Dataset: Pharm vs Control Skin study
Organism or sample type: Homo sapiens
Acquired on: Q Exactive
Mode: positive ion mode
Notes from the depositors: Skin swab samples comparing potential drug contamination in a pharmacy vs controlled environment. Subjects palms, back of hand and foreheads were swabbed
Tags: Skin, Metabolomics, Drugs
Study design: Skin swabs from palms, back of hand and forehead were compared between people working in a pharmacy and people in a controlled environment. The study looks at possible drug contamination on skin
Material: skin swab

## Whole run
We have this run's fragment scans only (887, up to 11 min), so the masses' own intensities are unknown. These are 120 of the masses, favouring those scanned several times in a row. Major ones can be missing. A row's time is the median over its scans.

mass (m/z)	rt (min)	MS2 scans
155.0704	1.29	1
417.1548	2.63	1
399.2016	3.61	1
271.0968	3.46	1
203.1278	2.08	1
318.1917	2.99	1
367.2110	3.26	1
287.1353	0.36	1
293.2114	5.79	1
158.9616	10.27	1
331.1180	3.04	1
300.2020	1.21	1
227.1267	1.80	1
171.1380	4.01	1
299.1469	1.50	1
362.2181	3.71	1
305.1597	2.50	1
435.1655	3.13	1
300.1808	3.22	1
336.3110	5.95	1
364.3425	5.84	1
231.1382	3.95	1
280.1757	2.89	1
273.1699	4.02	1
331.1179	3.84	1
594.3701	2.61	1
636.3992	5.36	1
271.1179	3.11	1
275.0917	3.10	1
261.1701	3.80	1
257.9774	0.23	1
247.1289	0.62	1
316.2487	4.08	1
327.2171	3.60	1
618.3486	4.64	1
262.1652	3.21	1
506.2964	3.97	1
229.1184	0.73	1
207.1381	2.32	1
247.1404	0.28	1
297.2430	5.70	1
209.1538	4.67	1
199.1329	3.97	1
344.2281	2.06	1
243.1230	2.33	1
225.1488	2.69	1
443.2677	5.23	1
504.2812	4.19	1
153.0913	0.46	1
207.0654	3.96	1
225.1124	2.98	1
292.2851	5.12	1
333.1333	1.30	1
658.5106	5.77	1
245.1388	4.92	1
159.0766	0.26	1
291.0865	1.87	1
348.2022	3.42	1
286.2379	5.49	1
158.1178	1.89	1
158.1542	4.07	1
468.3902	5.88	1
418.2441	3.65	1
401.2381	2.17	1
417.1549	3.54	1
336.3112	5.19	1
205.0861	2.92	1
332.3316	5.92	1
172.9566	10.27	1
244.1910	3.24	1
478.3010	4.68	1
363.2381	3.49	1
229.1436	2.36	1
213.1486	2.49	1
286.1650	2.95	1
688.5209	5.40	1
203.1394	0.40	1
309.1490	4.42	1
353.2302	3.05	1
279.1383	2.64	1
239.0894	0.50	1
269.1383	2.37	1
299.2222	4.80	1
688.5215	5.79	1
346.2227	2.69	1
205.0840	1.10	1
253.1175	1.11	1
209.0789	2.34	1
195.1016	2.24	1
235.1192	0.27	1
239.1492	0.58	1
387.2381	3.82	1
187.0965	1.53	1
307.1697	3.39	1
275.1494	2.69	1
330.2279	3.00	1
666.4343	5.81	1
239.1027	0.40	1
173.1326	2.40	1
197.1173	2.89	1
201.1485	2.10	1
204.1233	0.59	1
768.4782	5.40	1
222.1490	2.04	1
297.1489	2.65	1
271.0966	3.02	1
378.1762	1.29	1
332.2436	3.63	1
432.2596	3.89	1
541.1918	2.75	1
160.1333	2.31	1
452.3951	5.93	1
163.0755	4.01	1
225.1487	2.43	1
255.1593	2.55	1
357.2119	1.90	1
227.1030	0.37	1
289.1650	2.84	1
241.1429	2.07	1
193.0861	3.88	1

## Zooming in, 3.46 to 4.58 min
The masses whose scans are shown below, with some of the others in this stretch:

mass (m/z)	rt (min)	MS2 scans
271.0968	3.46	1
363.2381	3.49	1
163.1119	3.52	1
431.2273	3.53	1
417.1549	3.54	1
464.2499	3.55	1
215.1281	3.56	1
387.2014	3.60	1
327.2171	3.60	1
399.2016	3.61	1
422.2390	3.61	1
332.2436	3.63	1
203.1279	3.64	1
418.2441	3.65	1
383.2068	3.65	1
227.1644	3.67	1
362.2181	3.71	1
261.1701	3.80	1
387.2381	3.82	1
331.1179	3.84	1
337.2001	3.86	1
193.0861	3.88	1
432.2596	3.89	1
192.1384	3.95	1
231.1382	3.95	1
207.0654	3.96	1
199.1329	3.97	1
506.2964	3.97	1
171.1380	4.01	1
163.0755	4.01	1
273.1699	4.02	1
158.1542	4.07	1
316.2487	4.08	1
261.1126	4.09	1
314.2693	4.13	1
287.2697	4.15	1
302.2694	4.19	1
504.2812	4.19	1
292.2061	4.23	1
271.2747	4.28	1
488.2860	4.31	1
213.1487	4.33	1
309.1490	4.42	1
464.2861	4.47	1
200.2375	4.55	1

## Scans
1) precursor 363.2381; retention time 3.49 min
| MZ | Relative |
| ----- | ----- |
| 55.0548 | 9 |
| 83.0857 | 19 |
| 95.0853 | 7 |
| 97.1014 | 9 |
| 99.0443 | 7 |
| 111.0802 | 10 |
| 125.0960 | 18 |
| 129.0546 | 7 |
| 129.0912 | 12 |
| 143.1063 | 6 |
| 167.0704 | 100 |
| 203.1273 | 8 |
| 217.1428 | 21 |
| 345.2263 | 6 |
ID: Assigned ions: 217.1428 C11H21O4+, 167.0704 C9H11O3+, 129.0912 C7H13O2+, 125.0960 C8H13O+, 111.0802 C7H11O+, 83.0857 C6H11+. C18H35O7+; most likely C18H34O7 as [M+H]+. No structure assigned.

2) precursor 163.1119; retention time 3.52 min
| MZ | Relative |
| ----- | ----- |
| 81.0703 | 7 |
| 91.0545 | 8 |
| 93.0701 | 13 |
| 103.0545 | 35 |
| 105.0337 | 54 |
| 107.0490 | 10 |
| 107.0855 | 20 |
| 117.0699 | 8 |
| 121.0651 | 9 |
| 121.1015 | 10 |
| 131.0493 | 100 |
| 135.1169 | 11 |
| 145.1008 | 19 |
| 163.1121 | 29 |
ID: Mass differences fit H2O to 145.1008, CO to 135.1169, C2H2O to 121.1015, C4H8 to 107.0490. Peaks explained: 105.0337 C7H5O+, 103.0545 C8H7+. The ion is C11H15O+.
Ranked candidates for C11H16O2 [M+H-H2O]+:
  Dihydroactinidiolide, CC1(C)CCCC2(C)OC(=O)C=C12: 4%
  3-hydroxy-3,7-dimethyl-2,3a,4,7a-tetrahydro-1H-inden-5-one, CC1=CC(=O)CC2C1CCC2(C)O: 4%
  CCC(O)C=CC=CC=CC(C)=O (in silico): 3%
  not listed: 89%

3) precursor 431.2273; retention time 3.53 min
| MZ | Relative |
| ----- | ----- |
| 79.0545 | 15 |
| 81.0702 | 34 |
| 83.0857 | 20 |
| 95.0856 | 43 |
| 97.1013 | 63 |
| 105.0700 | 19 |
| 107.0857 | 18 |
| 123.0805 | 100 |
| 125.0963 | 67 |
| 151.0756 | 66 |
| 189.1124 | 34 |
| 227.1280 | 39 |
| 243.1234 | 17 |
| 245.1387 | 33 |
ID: Fragment formulas: 151.0756 C9H11O2+, 125.0963 C8H13O+, 123.0805 C8H11O+. Tentative composition C21H35O9+.

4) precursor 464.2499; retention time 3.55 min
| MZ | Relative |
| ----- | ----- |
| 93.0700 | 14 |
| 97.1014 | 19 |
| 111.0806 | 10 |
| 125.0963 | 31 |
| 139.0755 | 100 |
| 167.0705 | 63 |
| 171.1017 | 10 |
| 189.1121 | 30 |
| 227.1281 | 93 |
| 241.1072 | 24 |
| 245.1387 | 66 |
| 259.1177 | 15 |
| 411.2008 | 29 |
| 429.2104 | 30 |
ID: Peaks explained: 245.1387 C12H21O5+, 227.1281 C12H19O4+, 167.0705 C9H11O3+, 139.0755 C8H11O2+. Tentative composition C21H38NO10+.

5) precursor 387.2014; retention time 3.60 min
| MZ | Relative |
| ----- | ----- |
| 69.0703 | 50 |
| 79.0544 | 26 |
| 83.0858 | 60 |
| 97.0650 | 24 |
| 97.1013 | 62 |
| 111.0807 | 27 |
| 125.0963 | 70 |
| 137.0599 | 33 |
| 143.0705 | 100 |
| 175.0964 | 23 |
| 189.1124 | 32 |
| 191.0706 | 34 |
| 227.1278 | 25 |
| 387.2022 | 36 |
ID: Fragment formulas: 143.0705 C7H11O3+, 125.0963 C8H13O+, 97.1013 C7H13+, 83.0858 C6H11+. C19H31O8+; most likely C19H30O8 as [M+H]+. No structure assigned.

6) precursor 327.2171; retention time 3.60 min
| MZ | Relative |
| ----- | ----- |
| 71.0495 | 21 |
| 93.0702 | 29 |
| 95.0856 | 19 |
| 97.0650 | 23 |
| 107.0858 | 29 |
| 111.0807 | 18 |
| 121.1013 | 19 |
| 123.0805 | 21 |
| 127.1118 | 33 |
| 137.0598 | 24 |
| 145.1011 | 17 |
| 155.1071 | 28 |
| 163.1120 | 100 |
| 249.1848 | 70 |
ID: C18H31O5+; most likely C18H30O5 as [M+H]+. No structure assigned.

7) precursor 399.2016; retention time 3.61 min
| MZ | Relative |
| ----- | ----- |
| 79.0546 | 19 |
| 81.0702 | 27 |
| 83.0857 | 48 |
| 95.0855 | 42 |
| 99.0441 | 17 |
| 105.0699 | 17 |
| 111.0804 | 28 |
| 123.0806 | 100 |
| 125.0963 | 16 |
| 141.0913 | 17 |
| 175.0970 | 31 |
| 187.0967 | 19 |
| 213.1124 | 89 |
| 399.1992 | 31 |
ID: Tentative composition C20H31O8+.

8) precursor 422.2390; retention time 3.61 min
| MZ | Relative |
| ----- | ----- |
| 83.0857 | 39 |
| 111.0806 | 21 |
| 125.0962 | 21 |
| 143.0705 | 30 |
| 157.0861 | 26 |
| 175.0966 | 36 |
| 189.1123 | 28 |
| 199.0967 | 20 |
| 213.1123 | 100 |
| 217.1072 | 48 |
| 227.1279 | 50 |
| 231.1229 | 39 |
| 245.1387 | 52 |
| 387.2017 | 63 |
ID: Mass differences fit H2O + NH3 to 387.2017. Tentative composition C19H36NO9+.

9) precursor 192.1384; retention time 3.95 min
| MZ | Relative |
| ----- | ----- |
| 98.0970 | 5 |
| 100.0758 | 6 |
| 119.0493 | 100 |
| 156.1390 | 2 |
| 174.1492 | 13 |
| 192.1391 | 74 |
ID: Fragment formulas: 119.0493 C8H7O+, 100.0758 C5H10NO+, 98.0970 C6H12N+. The ion is C12H18NO+.

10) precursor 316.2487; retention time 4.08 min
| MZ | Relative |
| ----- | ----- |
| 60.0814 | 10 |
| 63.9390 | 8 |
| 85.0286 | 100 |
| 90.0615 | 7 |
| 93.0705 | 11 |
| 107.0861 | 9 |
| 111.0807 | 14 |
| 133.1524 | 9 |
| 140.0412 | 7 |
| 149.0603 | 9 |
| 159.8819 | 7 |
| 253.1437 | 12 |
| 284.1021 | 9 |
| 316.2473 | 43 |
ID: The ion is C17H34NO4+. Class: Fatty Acyls.

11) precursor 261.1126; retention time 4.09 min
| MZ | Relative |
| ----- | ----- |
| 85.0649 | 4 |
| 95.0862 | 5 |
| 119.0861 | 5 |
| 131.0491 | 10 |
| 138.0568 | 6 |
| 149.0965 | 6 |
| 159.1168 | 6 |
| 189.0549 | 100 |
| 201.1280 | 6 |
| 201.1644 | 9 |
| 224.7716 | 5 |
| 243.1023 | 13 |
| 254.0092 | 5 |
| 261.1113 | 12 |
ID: Peaks explained: 243.1023 C15H15O3+, 189.0549 C11H9O3+, 159.1168 C12H15+, 131.0491 C9H7O+. The ion is C15H17O4+. Class: Coumarins and derivatives.

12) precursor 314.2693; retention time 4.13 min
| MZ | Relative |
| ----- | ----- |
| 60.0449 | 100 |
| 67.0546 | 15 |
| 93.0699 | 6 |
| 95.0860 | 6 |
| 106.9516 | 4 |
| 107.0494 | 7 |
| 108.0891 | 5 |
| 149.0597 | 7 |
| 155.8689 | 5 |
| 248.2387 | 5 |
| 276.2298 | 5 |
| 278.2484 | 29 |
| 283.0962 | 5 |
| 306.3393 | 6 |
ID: C18H36NO3+; most likely C18H35NO3 as [M+H]+. No structure assigned.
Ranked candidates for C18H35NO3 [M+H]+:
  Prosopinine, CCC(=O)CCCCCCCCCC1CCC(O)C(CO)N1: 9%
  12-[5-hydroxy-6-(hydroxymethyl)piperidin-2-yl]dodecan-2-one, CC(=O)CCCCCCCCCCC1CCC(O)C(CO)N1: 7%
  12-[5-hydroxy-6-(hydroxymethyl)piperidin-2-yl]dodecan-6-one, CCCCCC(=O)CCCCCCC1CCC(O)C(CO)N1: 5%
  not listed: 79%

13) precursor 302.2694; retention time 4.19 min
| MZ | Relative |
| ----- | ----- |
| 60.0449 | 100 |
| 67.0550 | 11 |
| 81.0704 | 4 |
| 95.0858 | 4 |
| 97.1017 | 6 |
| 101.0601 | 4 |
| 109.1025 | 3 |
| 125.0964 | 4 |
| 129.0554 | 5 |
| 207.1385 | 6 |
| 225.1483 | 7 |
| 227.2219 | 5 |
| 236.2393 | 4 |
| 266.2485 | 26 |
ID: Assigned ions: 266.2485 C17H32NO+, 97.1017 C7H13+, 67.0550 C5H7+, 60.0449 C2H6NO+. C17H36NO3+; most likely C17H35NO3 as [M+H]+. No structure assigned.
Ranked candidates for C17H35NO3 [M+H]+:
  2-dodecyl-5-(hydroxymethyl)pyrrolidine-3,4-diol, CCCCCCCCCCCCC1NC(CO)C(O)C1O: 8%
  CCC(O)CCCCCCCCC1CCC(O)C(CO)N1 (in silico): 7%
  2-(hydroxymethyl)-6-undecylpiperidine-3,4-diol, CCCCCCCCCCCC1CC(O)C(O)C(CO)N1: 4%
  not listed: 81%

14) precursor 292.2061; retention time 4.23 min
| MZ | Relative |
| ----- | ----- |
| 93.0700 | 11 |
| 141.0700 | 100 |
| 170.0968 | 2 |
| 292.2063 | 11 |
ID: [M+H]+, C21H25N, CN(CC=CC#CC(C)(C)C)Cc1cccc2ccccc12, Terbinafine [level 2]. Class: Naphthalenes.

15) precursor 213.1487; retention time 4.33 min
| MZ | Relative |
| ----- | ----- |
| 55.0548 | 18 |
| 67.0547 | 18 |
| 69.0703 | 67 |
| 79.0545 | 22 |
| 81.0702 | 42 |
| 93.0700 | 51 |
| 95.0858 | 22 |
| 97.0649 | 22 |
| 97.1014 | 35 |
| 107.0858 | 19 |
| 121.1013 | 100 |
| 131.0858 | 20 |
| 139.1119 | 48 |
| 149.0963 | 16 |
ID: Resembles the [M+H]+ spectrum of Allyl hexanoate (C=CCOC(=O)CCCCC, m/z 157.1223); the precursor differs by +C3H4O. Formula C12H20O3, [M+H]+. The scaffold is a hypothesis.

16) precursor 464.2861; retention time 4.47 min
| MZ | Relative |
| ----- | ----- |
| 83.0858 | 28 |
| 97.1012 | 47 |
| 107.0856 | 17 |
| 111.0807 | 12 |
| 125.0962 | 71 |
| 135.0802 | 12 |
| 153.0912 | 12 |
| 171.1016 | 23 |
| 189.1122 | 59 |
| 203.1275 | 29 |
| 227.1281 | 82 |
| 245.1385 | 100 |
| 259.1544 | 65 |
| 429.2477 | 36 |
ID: C22H42NO9+; most likely C22H38O9 as [M+NH4]+. No structure assigned.
Ranked candidates for C22H38O9 [M+NH4]+:
  COC(=O)CCCCCCCC(=O)OCC(O)COC(=O)CCCCCCCC(=O)O (in silico): 5%
  COC(=O)CCCCCCCC(=O)OC(CO)COC(=O)CCCCCCCC(=O)O (in silico): 4%
  COC(=O)CCCCCCCC(=O)OCC(CO)OC(=O)CCCCCCCC(=O)O (in silico): 4%
  not listed: 87%

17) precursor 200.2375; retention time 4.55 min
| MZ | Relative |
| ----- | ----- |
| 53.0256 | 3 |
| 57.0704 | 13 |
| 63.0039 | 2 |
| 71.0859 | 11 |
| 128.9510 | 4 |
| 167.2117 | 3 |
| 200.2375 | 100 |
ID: Peaks explained: 71.0859 C5H11+, 57.0704 C4H9+. The ion is C13H30N+. Class: Organonitrogen compounds.

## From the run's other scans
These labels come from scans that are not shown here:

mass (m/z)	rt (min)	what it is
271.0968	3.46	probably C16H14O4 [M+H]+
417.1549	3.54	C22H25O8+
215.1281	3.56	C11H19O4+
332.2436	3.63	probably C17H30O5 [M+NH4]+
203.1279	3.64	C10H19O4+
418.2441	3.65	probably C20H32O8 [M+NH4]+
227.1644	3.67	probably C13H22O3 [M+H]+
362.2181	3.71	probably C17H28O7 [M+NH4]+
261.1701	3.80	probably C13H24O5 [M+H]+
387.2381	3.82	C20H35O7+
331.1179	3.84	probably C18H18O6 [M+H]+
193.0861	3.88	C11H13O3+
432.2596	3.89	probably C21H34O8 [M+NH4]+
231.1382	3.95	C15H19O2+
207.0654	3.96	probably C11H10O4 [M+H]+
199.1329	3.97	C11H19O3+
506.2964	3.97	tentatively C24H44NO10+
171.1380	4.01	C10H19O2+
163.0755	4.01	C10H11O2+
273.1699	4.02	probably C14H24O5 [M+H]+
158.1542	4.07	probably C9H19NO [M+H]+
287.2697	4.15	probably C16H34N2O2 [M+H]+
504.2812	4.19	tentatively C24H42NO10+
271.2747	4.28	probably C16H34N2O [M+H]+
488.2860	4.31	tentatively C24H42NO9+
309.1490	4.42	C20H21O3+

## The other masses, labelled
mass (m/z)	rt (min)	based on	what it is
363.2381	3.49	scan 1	probably C18H34O7 [M+H]+
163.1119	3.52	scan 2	C11H15O+
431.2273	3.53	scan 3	tentatively C21H35O9+
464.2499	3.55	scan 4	tentatively C21H38NO10+
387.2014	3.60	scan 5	probably C19H30O8 [M+H]+
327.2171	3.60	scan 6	probably C18H30O5 [M+H]+
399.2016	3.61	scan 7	tentatively C20H31O8+
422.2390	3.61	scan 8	tentatively C19H36NO9+
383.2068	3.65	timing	probably [M+H-H2O]+ of the molecule that gives 418.2441 (C20H32O8)
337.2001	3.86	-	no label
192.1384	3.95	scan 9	C12H18NO+
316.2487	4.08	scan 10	C17H34NO4+
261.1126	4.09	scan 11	C15H17O4+
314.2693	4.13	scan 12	probably C18H35NO3 [M+H]+
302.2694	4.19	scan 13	probably C17H35NO3 [M+H]+
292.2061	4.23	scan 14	putatively Terbinafine, C21H25N [M+H]+
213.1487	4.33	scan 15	probably C12H20O3 [M+H]+
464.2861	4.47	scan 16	probably C22H38O9 [M+NH4]+
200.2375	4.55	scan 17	C13H30N+

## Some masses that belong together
- At 3.65 min, 2 masses probably come from one molecule, C20H32O8: 418.2441 [M+NH4]+ and 383.2068 [M+H-H2O]+.